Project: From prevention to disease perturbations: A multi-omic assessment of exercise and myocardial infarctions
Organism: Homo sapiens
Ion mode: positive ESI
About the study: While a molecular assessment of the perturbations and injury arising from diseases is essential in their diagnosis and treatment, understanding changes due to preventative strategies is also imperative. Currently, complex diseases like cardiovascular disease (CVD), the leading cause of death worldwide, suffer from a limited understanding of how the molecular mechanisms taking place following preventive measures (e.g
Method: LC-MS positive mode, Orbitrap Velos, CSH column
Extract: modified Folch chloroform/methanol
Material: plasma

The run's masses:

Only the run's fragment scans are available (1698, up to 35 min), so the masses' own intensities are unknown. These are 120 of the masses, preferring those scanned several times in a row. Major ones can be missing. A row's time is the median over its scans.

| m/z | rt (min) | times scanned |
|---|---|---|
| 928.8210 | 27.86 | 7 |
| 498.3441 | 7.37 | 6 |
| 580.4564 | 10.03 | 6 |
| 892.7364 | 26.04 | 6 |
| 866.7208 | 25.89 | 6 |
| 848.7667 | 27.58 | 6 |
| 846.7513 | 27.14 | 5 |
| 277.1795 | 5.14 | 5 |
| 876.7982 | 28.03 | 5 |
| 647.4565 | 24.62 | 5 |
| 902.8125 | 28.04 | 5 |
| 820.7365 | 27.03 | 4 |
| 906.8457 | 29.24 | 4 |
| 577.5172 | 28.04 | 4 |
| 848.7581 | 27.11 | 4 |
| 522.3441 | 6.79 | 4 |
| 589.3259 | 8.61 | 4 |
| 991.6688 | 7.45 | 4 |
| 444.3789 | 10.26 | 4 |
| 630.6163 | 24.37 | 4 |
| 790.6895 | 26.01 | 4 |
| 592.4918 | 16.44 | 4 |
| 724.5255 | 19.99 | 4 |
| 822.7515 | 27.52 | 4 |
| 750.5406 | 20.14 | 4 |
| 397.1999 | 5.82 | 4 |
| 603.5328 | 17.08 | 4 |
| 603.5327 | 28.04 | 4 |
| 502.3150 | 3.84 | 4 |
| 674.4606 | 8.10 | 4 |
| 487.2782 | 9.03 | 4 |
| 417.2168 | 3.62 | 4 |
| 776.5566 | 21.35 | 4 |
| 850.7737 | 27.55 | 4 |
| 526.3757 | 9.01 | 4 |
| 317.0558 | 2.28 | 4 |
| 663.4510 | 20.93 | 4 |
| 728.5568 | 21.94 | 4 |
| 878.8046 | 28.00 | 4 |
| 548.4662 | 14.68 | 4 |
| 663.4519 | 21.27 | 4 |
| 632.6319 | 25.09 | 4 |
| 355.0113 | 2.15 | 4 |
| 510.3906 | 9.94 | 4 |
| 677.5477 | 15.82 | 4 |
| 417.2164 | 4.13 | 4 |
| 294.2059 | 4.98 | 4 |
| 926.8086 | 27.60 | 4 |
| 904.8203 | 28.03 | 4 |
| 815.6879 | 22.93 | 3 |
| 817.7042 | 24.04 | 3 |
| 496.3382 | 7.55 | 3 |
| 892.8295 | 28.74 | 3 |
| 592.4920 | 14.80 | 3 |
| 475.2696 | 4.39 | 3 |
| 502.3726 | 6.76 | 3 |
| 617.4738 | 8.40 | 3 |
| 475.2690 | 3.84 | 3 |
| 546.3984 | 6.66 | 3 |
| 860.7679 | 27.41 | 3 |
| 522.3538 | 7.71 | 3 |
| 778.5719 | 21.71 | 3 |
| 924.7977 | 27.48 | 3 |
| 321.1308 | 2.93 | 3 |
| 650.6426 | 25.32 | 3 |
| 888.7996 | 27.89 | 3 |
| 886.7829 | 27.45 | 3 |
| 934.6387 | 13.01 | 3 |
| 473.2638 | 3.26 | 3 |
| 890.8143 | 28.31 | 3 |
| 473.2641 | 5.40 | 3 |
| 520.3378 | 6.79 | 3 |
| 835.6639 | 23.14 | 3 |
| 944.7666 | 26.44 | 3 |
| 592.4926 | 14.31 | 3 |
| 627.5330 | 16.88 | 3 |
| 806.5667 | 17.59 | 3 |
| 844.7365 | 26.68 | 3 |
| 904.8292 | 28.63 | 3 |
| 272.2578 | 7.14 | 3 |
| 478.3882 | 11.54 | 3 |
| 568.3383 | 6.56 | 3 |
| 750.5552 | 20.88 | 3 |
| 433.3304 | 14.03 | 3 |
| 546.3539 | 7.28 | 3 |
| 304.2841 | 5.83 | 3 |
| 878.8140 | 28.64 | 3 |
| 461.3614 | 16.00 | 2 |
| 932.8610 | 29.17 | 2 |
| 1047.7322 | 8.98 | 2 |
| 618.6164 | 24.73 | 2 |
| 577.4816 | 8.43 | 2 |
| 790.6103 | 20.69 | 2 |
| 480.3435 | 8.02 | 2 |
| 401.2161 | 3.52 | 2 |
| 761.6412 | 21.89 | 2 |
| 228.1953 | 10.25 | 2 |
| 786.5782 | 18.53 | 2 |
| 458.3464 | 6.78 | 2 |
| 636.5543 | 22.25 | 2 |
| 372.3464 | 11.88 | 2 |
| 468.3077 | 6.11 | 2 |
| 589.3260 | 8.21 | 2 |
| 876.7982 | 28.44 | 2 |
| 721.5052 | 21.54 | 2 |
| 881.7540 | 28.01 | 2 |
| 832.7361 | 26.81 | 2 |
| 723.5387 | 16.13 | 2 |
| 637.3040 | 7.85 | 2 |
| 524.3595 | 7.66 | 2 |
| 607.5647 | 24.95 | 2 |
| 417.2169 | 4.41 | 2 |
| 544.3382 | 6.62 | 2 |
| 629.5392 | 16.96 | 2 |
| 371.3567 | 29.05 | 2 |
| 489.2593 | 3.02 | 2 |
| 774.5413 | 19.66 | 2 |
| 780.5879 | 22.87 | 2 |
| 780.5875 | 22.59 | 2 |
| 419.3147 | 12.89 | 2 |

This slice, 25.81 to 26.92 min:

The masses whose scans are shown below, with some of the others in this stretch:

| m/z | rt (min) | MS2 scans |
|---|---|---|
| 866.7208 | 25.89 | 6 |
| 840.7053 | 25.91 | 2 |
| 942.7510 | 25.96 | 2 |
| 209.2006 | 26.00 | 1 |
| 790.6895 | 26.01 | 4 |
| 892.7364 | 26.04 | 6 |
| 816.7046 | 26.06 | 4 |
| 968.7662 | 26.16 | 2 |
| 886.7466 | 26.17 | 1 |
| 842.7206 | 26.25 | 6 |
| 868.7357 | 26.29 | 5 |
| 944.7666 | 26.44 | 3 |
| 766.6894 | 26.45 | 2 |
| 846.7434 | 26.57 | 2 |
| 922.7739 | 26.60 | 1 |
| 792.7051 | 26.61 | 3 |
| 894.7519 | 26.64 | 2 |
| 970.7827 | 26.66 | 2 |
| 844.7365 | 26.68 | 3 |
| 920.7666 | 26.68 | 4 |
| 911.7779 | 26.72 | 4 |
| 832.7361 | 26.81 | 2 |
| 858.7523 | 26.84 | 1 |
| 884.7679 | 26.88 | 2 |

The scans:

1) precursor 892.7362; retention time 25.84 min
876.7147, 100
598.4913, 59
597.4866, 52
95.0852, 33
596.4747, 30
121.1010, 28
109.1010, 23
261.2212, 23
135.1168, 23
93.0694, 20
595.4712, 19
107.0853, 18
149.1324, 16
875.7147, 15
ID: [M+NH4]+ of TG 54:8, C57H94O6 (rule-based lipid annotation). Sum composition; the individual chains are not resolved.
Peak formulas, by exact mass: 93.0694 C7H9+; 95.0852 C7H11+; 107.0853 C8H11+; 109.1010 C8H13+; 121.1010 C9H13+; 135.1168 C10H15+; 149.1324 C11H17+; 261.2212 C18H29O+; 595.4712 C39H63O4+; 597.4866 C39H65O4+; 875.7147 C57H95O6+ loss of NH3

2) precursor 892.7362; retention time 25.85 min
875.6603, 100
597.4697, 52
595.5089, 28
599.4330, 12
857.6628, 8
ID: The ion is C57H98NO6+. Some main peaks are unassigned, so the spectrum may be mixed.

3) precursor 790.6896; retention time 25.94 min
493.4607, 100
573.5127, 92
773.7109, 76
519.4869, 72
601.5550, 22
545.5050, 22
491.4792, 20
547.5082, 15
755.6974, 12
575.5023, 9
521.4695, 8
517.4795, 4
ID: Ion formula probably C49H92NO6+. This scan alone may not settle the call. Estimated probability 0.80.
Peak formulas, by exact mass: 493.4607 C32H61O3+; 547.5082 C36H67O3+; 573.5127 C37H67NO3+•; 575.5023 C37H67O4+; 601.5550 C40H73O3+

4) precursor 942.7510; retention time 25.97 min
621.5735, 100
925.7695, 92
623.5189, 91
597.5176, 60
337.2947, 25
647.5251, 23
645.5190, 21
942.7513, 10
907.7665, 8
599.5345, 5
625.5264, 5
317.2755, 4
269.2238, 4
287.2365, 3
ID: Ion formula probably C61H100NO6+.

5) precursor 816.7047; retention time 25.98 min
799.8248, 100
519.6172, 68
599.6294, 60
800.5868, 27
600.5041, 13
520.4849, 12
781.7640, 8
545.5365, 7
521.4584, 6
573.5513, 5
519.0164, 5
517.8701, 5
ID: Ion formula probably C51H94NO6+.

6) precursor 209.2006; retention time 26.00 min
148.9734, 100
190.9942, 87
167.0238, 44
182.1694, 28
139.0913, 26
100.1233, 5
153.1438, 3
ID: The ion is C13H25N2+. This scan alone may not settle the call. Some main peaks are unassigned, so the spectrum may be mixed.

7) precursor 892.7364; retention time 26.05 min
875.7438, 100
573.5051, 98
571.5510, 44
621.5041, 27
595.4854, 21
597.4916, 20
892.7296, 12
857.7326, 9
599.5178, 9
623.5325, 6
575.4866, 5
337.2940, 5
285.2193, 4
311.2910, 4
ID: Ion formula probably C57H98NO6+. This scan alone may not settle the call.

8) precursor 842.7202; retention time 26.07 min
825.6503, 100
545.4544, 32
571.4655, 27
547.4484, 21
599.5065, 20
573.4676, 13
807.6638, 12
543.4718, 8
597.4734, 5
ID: Lipid: TG 50:5 (C53H92O6, [M+NH4]+).
Peak formulas, by exact mass: 545.4544 C35H61O4+

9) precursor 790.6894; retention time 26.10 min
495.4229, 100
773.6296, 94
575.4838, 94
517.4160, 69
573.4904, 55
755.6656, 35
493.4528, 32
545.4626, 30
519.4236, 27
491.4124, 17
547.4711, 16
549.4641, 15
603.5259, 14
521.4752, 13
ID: Ion formula probably C49H92NO6+. Some main peaks are unassigned, so the spectrum may be mixed.

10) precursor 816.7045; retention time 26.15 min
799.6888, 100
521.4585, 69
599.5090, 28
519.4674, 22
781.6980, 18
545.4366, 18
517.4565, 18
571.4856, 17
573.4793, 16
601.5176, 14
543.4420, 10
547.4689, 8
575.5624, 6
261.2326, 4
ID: The ion is C51H94NO6+.

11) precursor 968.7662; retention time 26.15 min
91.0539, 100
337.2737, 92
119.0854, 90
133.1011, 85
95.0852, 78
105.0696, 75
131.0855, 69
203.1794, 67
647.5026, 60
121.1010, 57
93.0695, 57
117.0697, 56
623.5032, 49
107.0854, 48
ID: Level 3: TG 60:12 | C63H98O6 | [M+NH4]+. Only the total of carbons and double bonds is known.
Peak formulas, by exact mass: 91.0539 C7H7+; 93.0695 C7H9+; 95.0852 C7H11+; 105.0696 C8H9+; 107.0854 C8H11+; 117.0697 C9H9+; 119.0854 C9H11+; 121.1010 C9H13+; 131.0855 C10H11+; 133.1011 C10H13+; 203.1794 C15H23+; 337.2737 C21H37O3+; 623.5032 C41H67O4+; 647.5026 C43H67O4+

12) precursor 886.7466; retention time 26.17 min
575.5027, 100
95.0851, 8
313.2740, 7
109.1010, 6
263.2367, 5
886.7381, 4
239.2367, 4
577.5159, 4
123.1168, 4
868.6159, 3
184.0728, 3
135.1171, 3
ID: Likely formula C55H96O7 ([M+NH4]+, ion C55H100NO7+). Estimated probability 0.89.
Peak formulas, by exact mass: 95.0851 C7H11+; 109.1010 C8H13+; 123.1168 C9H15+; 239.2367 C16H31O+; 263.2367 C18H31O+; 313.2740 C19H37O3+; 575.5027 C37H67O4+; 577.5159 C37H69O4+; 886.7381 C55H100NO7+ (precursor)

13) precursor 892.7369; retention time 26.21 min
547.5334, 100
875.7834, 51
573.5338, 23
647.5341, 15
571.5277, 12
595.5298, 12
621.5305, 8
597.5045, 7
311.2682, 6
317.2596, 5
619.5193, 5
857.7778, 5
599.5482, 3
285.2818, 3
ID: Ion formula probably C57H98NO6+. Estimated probability 0.77. Class: Glycerolipids.
Peak formulas, by exact mass: 571.5277 C35H71O5+; 595.5298 C37H71O5+

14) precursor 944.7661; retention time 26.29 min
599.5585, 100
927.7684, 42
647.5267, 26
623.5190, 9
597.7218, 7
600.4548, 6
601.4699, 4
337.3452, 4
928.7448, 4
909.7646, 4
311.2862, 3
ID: Ion formula probably C61H102NO6+. Estimated probability 0.82.
Peak formulas, by exact mass: 599.5585 C37H75O5+; 623.5190 C45H67O+; 927.7684 C61H101NO5+•

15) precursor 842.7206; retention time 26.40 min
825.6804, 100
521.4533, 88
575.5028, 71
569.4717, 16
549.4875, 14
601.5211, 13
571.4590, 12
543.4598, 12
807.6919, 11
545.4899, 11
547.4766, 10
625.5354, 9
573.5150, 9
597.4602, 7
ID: The ion is C53H96NO6+.

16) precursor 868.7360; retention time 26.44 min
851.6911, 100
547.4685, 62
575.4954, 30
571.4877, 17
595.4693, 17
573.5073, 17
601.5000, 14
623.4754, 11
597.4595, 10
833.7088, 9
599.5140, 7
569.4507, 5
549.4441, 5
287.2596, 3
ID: The ion is C55H98NO6+.

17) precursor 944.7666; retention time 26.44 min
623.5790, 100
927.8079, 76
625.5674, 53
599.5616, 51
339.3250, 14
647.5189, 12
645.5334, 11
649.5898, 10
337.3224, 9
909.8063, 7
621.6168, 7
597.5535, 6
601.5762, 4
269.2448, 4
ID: The ion is C61H102NO6+. This scan alone may not settle the call.

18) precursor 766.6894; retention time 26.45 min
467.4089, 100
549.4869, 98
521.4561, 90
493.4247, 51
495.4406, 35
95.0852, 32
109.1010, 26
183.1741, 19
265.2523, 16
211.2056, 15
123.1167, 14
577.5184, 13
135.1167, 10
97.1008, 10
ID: [M+NH4]+ of TG 44:1, C47H88O6 (rule-based lipid annotation).
Peak formulas, by exact mass: 95.0852 C7H11+; 97.1008 C7H13+; 109.1010 C8H13+; 123.1167 C9H15+; 135.1167 C10H15+; 183.1741 C12H23O+; 211.2056 C14H27O+; 265.2523 C18H33O+; 467.4089 C29H55O4+; 493.4247 C31H57O4+; 495.4406 C31H59O4+; 521.4561 C33H61O4+; 549.4869 C35H65O4+; 577.5184 C37H69O4+

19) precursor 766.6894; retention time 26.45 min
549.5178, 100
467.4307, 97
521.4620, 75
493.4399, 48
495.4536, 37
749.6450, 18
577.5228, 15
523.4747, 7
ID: The ion is C47H92NO6+. This scan alone may not settle the call.

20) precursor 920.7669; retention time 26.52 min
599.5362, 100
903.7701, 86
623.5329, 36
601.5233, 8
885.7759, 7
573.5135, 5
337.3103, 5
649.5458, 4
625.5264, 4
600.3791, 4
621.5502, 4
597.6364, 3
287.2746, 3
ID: Ion formula probably C59H102NO6+. This scan alone may not settle the call.

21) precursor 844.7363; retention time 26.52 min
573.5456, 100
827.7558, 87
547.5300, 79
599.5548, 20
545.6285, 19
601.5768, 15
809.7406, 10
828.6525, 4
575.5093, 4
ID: The ion is C53H98NO6+. This scan alone may not settle the call. Estimated probability 0.98.
Peak formulas, by exact mass: 573.5456 C35H73O5+; 601.5768 C37H77O5+

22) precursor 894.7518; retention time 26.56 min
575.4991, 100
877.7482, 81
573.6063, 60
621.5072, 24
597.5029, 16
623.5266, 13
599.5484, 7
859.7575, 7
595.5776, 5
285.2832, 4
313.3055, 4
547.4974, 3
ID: Ion formula probably C57H100NO6+.

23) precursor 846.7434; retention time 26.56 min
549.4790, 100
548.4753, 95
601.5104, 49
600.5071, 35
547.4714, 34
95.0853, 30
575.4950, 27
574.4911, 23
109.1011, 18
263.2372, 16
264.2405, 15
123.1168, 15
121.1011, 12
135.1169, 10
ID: Ion formula probably C53H98NO6+. What was isolated is the M+2 isotope of that ion.

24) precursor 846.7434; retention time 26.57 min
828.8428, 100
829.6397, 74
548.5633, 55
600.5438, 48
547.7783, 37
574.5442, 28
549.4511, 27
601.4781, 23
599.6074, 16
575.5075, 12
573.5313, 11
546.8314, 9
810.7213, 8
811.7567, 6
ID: Ion formula probably C53H98NO6+. What was isolated is the M+2 isotope of that ion.

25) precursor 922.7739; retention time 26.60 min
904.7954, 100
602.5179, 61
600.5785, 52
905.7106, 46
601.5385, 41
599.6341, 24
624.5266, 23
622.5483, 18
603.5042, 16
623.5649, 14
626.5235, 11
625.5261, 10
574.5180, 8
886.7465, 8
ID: The ion is C59H102NO6+. What was isolated is the M+2 isotope of that ion.

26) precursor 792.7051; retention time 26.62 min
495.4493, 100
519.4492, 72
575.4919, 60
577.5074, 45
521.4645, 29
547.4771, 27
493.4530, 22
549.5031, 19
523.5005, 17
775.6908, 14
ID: The ion is C49H94NO6+.

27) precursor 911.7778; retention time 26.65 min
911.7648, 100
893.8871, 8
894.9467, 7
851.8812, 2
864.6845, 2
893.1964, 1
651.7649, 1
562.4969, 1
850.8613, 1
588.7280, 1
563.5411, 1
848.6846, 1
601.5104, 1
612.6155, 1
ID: Ion formula probably C57H103N2O6+. This ion alone may not settle the call.

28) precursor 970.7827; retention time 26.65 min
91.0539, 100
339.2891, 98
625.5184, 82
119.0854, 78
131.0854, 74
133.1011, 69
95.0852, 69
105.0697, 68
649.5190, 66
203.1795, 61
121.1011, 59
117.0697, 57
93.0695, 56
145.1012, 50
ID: [M+NH4]+ of TG 60:11, C63H100O6 (rule-based lipid annotation).
Peak formulas, by exact mass: 91.0539 C7H7+; 93.0695 C7H9+; 95.0852 C7H11+; 105.0697 C8H9+; 117.0697 C9H9+; 119.0854 C9H11+; 121.1011 C9H13+; 131.0854 C10H11+; 133.1011 C10H13+; 145.1012 C11H13+; 203.1795 C15H23+; 339.2891 C21H39O3+; 625.5184 C41H69O4+; 649.5190 C43H69O4+

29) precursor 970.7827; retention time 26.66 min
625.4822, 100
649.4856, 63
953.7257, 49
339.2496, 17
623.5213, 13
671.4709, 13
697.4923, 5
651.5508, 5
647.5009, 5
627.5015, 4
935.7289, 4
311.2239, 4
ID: Likely formula C63H100O6 ([M+NH4]+, ion C63H104NO6+).

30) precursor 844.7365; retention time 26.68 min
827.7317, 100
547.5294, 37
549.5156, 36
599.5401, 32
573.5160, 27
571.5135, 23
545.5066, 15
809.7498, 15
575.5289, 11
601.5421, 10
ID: Ion formula probably C53H98NO6+. Estimated probability 0.80.
Peak formulas, by exact mass: 575.5289 C37H69NO3+•; 599.5401 C40H71O3+; 827.7317 C53H97NO5+•

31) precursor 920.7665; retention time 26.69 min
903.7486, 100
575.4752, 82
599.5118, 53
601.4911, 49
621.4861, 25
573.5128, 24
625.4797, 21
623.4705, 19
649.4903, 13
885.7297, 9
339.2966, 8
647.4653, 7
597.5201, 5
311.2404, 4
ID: The ion is C59H102NO6+.

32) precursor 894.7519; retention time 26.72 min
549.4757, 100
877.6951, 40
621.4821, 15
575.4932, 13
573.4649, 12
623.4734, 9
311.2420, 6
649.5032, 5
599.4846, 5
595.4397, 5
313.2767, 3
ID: The ion is C57H100NO6+. This scan alone may not settle the call. Estimated probability 0.98.
Peak formulas, by exact mass: 549.4757 C34H63NO4+•

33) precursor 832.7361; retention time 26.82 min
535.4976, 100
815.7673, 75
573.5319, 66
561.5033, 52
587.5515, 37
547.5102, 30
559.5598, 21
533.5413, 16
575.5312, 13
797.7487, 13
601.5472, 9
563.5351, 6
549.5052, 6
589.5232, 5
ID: The ion is C52H98NO6+. This scan alone may not settle the call.

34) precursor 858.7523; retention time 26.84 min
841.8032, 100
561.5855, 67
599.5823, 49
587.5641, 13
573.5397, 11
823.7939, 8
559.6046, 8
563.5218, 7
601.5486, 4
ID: Ion formula probably C54H100NO6+. Estimated probability 0.85. Class: Glycerolipids. This scan alone may not settle the call.
Peak formulas, by exact mass: 587.5641 C39H73NO2+•

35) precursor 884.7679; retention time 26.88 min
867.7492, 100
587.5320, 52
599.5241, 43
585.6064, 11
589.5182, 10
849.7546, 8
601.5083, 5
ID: Ion formula probably C56H102NO6+.

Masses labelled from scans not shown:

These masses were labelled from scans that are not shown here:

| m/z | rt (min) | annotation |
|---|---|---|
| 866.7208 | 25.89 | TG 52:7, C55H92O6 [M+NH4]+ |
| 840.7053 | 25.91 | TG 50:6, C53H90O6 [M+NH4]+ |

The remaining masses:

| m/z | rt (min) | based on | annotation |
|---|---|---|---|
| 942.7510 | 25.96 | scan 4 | tentatively C61H100NO6+ |
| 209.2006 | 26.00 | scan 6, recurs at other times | probably C13H25N2+ (the spectrum may be mixed) (perhaps background, or a peak's tail) |
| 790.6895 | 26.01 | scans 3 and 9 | tentatively C49H92NO6+ |
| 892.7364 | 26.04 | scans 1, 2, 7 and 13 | TG 54:8, C57H94O6 [M+NH4]+ |
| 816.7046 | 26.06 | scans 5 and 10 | tentatively C51H94NO6+ |
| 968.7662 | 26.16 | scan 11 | TG 60:12, C63H98O6 [M+NH4]+ |
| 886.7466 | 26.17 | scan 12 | probably C55H96O7 [M+NH4]+ |
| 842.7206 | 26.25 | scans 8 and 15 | TG 50:5, C53H92O6 [M+NH4]+ |
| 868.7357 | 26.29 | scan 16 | probably C55H98NO6+ |
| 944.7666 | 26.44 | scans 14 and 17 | tentatively C61H102NO6+ |
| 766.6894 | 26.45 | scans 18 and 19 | TG 44:1, C47H88O6 [M+NH4]+ |
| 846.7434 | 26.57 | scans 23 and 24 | perhaps an isotope peak of C53H98NO6+ |
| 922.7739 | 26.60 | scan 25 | perhaps an isotope peak of C59H102NO6+ |
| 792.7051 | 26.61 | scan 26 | probably C49H94NO6+ |
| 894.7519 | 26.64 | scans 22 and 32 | tentatively C57H100NO6+ |
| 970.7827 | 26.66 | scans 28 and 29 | TG 60:11, C63H100O6 [M+NH4]+ |
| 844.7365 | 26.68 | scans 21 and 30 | probably C53H98NO6+ |
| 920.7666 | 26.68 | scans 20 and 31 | tentatively C59H102NO6+ |
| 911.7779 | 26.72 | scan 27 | tentatively C57H103N2O6+ |
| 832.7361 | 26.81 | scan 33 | probably C52H98NO6+ |
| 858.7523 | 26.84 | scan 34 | tentatively C54H100NO6+ |
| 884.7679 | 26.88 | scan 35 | tentatively C56H102NO6+ |